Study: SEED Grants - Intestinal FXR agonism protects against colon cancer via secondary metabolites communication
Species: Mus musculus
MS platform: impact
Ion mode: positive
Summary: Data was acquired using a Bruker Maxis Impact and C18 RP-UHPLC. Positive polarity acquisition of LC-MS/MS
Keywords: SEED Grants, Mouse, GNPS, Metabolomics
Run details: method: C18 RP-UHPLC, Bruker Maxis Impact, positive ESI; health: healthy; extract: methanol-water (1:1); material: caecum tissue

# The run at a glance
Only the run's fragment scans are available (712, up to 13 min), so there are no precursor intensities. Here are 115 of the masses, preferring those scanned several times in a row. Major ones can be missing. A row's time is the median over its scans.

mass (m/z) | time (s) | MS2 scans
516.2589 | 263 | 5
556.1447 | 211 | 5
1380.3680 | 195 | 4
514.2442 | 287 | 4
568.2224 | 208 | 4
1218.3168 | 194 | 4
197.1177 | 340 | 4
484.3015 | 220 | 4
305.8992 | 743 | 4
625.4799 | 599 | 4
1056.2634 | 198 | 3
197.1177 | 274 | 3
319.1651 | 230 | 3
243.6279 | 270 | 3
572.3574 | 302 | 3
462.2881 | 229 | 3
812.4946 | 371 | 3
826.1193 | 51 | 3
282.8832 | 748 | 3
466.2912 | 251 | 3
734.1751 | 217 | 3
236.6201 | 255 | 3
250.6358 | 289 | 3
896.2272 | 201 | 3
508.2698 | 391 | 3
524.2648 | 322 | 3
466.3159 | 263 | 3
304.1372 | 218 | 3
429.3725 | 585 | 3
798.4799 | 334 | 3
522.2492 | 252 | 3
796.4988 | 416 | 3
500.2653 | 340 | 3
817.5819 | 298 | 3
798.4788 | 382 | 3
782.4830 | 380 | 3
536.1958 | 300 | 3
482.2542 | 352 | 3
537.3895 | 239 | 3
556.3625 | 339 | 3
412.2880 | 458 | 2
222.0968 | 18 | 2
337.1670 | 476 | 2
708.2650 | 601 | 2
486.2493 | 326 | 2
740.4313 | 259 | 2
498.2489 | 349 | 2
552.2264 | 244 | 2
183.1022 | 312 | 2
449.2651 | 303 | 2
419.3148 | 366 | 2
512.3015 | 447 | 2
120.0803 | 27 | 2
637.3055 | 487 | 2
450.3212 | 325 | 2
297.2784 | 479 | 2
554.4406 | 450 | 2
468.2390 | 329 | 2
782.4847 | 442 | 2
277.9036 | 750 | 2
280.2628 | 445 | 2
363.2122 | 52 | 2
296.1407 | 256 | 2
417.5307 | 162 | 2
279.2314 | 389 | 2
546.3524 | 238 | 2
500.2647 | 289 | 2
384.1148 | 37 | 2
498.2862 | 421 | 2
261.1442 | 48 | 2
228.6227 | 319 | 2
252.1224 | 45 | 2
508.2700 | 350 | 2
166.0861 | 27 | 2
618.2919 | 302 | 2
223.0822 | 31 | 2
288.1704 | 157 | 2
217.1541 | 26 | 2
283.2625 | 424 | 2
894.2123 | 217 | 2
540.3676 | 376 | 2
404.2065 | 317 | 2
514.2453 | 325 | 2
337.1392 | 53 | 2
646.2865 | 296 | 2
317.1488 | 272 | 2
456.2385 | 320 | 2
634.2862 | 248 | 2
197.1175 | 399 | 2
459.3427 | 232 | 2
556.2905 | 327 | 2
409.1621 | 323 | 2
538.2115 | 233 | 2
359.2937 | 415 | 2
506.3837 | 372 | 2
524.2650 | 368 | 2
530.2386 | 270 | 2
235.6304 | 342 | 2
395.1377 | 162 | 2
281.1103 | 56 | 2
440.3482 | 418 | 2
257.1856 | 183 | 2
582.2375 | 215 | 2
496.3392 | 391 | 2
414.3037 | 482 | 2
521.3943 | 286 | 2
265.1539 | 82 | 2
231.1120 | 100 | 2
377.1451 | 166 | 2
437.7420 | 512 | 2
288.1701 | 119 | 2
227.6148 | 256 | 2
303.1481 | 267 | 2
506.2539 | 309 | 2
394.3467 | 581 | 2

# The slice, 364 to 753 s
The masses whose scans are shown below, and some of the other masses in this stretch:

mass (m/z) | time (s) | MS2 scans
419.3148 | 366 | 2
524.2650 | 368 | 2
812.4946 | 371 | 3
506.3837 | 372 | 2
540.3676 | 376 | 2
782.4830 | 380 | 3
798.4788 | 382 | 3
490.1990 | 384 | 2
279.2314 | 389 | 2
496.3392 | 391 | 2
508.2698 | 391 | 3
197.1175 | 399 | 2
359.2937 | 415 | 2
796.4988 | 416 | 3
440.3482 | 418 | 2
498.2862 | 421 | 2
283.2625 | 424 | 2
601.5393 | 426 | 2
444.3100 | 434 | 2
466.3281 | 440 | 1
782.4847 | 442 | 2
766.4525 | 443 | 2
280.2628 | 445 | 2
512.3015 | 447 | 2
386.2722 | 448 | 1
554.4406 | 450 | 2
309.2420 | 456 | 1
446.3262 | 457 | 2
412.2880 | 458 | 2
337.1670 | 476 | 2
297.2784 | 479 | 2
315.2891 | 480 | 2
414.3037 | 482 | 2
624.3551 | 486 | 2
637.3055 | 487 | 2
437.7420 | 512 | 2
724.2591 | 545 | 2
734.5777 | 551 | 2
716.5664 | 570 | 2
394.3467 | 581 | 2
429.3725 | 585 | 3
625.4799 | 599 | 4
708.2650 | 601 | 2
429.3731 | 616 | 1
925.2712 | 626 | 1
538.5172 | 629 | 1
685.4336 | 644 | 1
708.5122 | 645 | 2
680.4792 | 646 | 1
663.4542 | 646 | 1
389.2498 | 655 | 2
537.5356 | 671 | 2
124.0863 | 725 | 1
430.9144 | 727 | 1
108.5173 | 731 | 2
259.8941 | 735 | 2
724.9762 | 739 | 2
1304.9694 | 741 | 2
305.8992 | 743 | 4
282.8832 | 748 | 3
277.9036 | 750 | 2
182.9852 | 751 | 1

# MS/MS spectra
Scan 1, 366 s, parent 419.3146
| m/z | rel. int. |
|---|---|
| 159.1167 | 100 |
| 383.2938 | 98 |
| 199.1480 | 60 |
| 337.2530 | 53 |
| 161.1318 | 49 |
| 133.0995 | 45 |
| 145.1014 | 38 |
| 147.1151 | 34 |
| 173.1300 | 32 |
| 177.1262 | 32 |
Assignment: Peaks explained: 383.2938 C26H39O2+, 337.2530 C24H33O+, 199.1480 C15H19+, 161.1318 C12H17+, 159.1167 C12H15+, 145.1014 C11H13+. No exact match. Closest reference: 3a,4b,7a-trihydroxy-5b-cholanoic acid, CC(CCC(=O)O)C1CCC2C3C(O)CC4C(O)C(O)CCC4(C)C3CCC12C ([M+H-H2O]+ 391.2843), shifted by +28.0313 (+C2H4). Ion formula C26H43O4+. The link is tentative.

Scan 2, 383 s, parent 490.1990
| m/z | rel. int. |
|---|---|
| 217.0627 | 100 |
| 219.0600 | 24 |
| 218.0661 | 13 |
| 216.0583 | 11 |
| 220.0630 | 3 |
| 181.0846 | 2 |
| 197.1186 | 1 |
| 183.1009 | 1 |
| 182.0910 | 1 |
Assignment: Ranked ion formulas (unconfirmed): C24H32N3O6S+ 0.23. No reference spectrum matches.

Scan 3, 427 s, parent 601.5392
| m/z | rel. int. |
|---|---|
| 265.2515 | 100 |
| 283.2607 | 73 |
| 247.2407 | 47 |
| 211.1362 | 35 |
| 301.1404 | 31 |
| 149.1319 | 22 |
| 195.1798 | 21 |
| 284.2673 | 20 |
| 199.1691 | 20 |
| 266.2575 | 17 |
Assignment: Fragment formulas: 283.2607 C18H35O2+, 265.2515 C18H33O+. Ion formula probably C36H73O6+. (p = 0.64)

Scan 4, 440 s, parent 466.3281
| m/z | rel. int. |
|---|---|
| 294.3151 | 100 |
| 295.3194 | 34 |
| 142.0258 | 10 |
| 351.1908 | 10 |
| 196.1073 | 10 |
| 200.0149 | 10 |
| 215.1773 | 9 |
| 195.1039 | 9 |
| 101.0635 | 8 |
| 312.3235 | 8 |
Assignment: Fragment formulas: 294.3151 C20H40N+, 142.0258 C2H9NO4P+. Composition C23H49NO6P+; not identified further. (p = 0.95) Class: Glycerophospholipids.

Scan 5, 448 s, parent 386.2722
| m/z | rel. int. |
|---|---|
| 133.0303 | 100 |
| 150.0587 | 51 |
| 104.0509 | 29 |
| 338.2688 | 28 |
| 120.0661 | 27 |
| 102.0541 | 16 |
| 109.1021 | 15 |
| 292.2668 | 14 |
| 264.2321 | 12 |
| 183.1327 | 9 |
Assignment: Assigned ions: 338.2688 C20H36NO3+, 150.0587 C5H12NO2S+, 133.0303 C5H9O2S+, 102.0541 C4H8NO2+. Composition C21H40NO3S+; not identified further. (p = 0.99) Class: Carboxylic acids and derivatives.

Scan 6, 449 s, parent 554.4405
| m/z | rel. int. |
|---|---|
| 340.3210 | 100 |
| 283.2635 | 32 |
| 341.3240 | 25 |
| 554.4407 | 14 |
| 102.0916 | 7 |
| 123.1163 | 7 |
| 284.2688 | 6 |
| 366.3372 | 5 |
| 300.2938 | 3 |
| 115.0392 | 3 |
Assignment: Assigned product ions: 340.3210 C21H42NO2+, 123.1163 C9H15+, 102.0916 C5H12NO+. Composition C32H60NO6+; not identified further. (p = 0.96) Class: Fatty Acyls.

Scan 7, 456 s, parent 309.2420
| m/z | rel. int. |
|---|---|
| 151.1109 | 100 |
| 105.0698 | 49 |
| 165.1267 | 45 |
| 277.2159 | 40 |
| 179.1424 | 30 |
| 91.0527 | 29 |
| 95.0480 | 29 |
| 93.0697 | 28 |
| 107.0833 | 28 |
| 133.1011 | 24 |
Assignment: Fragment formulas: 151.1109 C10H15O+, 105.0698 C8H9+. Likely formula C19H32O3 ([M+H]+, ion C19H33O3+). (p = 0.85) Class: Fatty Acyls.

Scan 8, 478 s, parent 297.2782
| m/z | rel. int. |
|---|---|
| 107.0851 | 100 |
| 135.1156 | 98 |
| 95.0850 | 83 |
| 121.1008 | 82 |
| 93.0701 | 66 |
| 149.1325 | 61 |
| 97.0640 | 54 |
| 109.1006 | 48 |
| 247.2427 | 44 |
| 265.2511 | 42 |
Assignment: Assigned product ions: 135.1156 C10H15+, 107.0851 C8H11+. Composition C19H37O2+; not identified further. (p = 1.00) Class: Fatty Acyls.

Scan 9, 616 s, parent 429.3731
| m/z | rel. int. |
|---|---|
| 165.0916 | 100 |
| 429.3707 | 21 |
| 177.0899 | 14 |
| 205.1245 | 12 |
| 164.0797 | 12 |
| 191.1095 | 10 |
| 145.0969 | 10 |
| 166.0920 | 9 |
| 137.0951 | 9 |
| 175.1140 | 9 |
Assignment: Composition C29H49O2+; not identified further. This scan alone may not settle the call.

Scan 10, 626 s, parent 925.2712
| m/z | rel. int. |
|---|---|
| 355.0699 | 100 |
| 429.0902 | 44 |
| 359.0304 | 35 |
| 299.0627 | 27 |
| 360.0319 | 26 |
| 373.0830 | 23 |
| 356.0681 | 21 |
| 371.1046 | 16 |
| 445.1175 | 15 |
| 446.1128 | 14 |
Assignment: Reads as siloxane background ion. (p = 0.95)

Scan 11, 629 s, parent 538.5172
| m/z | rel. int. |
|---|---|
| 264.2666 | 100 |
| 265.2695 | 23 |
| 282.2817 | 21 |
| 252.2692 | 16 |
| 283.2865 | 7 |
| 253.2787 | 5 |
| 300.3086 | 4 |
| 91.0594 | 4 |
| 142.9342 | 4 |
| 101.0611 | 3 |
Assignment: Tentatively the lipid Cer 34:1;O2 (C34H67NO3, [M+H]+). This scan alone may not settle the call. (p = 0.68)

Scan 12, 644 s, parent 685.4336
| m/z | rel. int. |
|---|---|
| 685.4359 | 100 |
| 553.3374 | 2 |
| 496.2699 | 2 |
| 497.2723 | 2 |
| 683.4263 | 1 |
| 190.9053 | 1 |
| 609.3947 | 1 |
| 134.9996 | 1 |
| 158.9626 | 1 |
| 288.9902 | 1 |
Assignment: Ion formula probably C42H63NaO4P+. This scan alone may not settle the call.

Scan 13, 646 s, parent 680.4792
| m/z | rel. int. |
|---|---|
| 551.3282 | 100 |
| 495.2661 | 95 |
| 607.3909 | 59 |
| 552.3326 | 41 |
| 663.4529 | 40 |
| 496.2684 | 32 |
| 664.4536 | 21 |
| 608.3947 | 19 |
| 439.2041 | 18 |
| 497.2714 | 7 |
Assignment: Losses from the precursor: NH3 to 663.4529. Assigned product ions: 607.3909 C38H56O4P+, 551.3282 C34H48O4P+, 495.2661 C30H40O4P+. [M+NH4]+ of C42H63O4P, probably Tris(2,4-di-tert-butylphenyl)phosphate, CC(C)(C)c1ccc(OP(=O)(Oc2ccc(C(C)(C)C)cc2C(C)(C)C)Oc2ccc(C(C)(C)C)cc2C(C)(C)C)c(C(C)(C)C)c1. (p = 0.80). Class: Organic phosphoric acids and derivatives.
Chance of each structure for C42H63O4P [M+NH4]+: Tris(2,4-di-tert-butylphenyl)phosphate, CC(C)(C)c1ccc(OP(=O)(Oc2ccc(C(C)(C)C)cc2C(C)(C)C)Oc2ccc(C(C)(C)C)cc2C(C)(C)C)c(C(C)(C)C)c1 (0.80) | something else (0.20)

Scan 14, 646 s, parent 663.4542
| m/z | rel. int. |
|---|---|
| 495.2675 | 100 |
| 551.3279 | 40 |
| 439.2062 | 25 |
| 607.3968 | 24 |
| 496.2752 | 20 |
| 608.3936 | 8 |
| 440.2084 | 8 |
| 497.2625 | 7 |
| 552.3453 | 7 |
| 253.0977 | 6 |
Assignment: Elutes with scan 13, and the two masses fit one molecule, C42H63O4P, as [M+NH4]+ there and [M+H]+ here. So this ion is probably C42H64O4P+.

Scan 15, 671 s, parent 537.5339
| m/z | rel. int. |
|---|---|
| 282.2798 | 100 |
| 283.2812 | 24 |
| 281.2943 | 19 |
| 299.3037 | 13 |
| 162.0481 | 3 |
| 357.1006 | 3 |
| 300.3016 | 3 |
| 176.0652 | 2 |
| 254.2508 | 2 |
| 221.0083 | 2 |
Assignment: Composition C34H69N2O2+; not identified further. This scan alone may not settle the call.

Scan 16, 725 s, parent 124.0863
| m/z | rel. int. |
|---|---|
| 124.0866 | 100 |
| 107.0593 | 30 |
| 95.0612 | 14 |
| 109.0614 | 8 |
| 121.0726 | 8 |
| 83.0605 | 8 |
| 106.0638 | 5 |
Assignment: Losses from the precursor: NH3 to 107.0593. Likely formula C6H9N3 ([M+H]+, ion C6H10N3+). This scan alone may not settle the call. (p = 0.91).
Chance of each structure for C6H9N3 [M+H]+: 2-amino-4,6-dimethylpyrimidine, Cc1cc(C)nc(N)n1 (0.35) | 1-(2-methylpyrazol-3-yl)ethenamine, C=C(N)c1ccnn1C (0.03) | something else (0.62)

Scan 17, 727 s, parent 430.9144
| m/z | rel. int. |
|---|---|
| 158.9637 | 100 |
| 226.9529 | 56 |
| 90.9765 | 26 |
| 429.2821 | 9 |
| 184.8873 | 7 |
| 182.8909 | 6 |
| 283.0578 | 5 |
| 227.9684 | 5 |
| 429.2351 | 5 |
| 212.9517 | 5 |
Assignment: Reads as salt cluster ion. (p = 0.84)

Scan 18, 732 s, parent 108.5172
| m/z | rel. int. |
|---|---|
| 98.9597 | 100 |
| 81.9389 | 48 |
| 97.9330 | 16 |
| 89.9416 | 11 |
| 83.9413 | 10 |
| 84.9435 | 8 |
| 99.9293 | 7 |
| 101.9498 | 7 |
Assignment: Reads as inorganic or metal-containing ion. (p = 0.80)

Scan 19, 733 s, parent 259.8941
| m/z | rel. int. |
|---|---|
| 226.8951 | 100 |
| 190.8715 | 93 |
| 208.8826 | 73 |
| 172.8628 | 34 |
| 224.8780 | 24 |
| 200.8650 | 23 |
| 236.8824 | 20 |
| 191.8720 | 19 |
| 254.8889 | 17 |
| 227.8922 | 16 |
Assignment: Reads as inorganic or metal-containing ion. (p = 0.80)

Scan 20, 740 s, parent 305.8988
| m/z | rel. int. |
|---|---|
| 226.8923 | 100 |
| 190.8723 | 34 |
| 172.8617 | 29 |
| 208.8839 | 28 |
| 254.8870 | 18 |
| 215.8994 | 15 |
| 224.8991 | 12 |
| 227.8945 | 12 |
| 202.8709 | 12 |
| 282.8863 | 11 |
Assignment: Reads as inorganic or metal-containing ion. (p = 0.80)

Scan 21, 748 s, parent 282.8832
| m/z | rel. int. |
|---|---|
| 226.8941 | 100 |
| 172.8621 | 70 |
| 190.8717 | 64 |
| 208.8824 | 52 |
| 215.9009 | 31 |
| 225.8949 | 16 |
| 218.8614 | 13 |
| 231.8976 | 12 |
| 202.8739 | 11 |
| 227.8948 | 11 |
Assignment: Reads as inorganic or metal-containing ion. (p = 0.80)

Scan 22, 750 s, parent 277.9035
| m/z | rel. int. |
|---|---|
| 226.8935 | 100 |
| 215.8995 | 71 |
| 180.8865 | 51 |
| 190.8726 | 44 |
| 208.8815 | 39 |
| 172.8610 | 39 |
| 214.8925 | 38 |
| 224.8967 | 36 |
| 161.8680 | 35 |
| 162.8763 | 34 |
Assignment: Reads as inorganic or metal-containing ion. (p = 0.80)

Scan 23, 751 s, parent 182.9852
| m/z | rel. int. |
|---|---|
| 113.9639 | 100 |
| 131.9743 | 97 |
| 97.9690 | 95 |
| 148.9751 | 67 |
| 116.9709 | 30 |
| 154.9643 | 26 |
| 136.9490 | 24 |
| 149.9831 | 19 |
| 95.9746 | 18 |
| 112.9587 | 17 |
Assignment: Reads as inorganic or metal-containing ion. (p = 0.80)

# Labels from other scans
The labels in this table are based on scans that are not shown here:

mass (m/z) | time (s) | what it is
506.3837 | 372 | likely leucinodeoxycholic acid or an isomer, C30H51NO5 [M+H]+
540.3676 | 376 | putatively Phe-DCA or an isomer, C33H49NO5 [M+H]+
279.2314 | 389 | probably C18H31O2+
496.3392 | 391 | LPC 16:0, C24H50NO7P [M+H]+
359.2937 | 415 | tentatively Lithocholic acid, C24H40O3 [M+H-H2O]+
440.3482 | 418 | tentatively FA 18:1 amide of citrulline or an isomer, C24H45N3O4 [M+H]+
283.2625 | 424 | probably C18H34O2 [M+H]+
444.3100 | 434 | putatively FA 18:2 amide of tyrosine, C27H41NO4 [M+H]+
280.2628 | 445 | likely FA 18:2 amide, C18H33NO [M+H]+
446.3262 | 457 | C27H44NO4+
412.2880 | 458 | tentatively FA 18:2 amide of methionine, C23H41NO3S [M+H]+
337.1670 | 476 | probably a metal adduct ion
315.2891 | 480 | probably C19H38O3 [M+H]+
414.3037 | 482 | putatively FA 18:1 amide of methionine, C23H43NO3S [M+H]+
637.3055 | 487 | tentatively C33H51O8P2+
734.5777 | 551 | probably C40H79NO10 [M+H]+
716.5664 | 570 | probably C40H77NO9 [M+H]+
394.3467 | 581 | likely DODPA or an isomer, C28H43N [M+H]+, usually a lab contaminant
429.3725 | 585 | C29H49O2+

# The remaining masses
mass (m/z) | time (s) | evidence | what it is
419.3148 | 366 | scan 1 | C26H43O4+
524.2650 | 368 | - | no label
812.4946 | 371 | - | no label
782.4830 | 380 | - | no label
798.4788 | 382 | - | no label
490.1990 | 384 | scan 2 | no label
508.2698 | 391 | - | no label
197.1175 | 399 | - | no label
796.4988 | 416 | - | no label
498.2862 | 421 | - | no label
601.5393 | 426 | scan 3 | tentatively C36H73O6+
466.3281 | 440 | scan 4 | C23H49NO6P+
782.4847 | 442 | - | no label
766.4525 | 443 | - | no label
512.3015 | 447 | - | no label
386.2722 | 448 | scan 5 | C21H40NO3S+
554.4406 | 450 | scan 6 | C32H60NO6+
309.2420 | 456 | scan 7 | probably C19H32O3 [M+H]+
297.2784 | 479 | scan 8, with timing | probably [M+H-H2O]+ of the molecule that gives 315.2891 (C19H38O3)
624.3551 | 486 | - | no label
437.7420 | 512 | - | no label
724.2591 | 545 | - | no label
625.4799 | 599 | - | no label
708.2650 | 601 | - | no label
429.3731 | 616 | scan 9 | probably C29H49O2+
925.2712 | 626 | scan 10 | probably a siloxane background ion
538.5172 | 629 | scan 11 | tentatively Cer 34:1;O2, C34H67NO3 [M+H]+
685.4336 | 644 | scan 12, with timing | probably [M+Na]+ of the molecule that gives 680.4792 (likely Tris(2,4-di-tert-butylphenyl)phosphate), usually a lab contaminant
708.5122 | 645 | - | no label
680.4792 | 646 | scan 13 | likely Tris(2,4-di-tert-butylphenyl)phosphate, C42H63O4P [M+NH4]+, usually a lab contaminant
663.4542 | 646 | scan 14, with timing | probably [M+H]+ of the molecule that gives 680.4792 (likely Tris(2,4-di-tert-butylphenyl)phosphate), usually a lab contaminant
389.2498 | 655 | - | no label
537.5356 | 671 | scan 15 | probably C34H69N2O2+
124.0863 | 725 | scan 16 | probably C6H9N3 [M+H]+
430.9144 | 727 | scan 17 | probably a salt cluster ion
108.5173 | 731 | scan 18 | probably an inorganic or metal-containing ion
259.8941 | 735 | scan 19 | probably an inorganic or metal-containing ion
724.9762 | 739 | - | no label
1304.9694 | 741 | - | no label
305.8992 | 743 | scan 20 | probably an inorganic or metal-containing ion
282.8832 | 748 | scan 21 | probably an inorganic or metal-containing ion
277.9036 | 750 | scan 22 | probably an inorganic or metal-containing ion
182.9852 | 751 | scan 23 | probably an inorganic or metal-containing ion

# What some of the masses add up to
- At 480 s, 2 masses probably come from one molecule, C19H38O3: 315.2891 [M+H]+ and 297.2784 [M+H-H2O]+.
- At 646 s, 3 masses probably come from one molecule, likely Tris(2,4-di-tert-butylphenyl)phosphate (C42H63O4P), usually a lab contaminant: 680.4792 [M+NH4]+, 663.4542 [M+H]+ and 685.4336 [M+Na]+.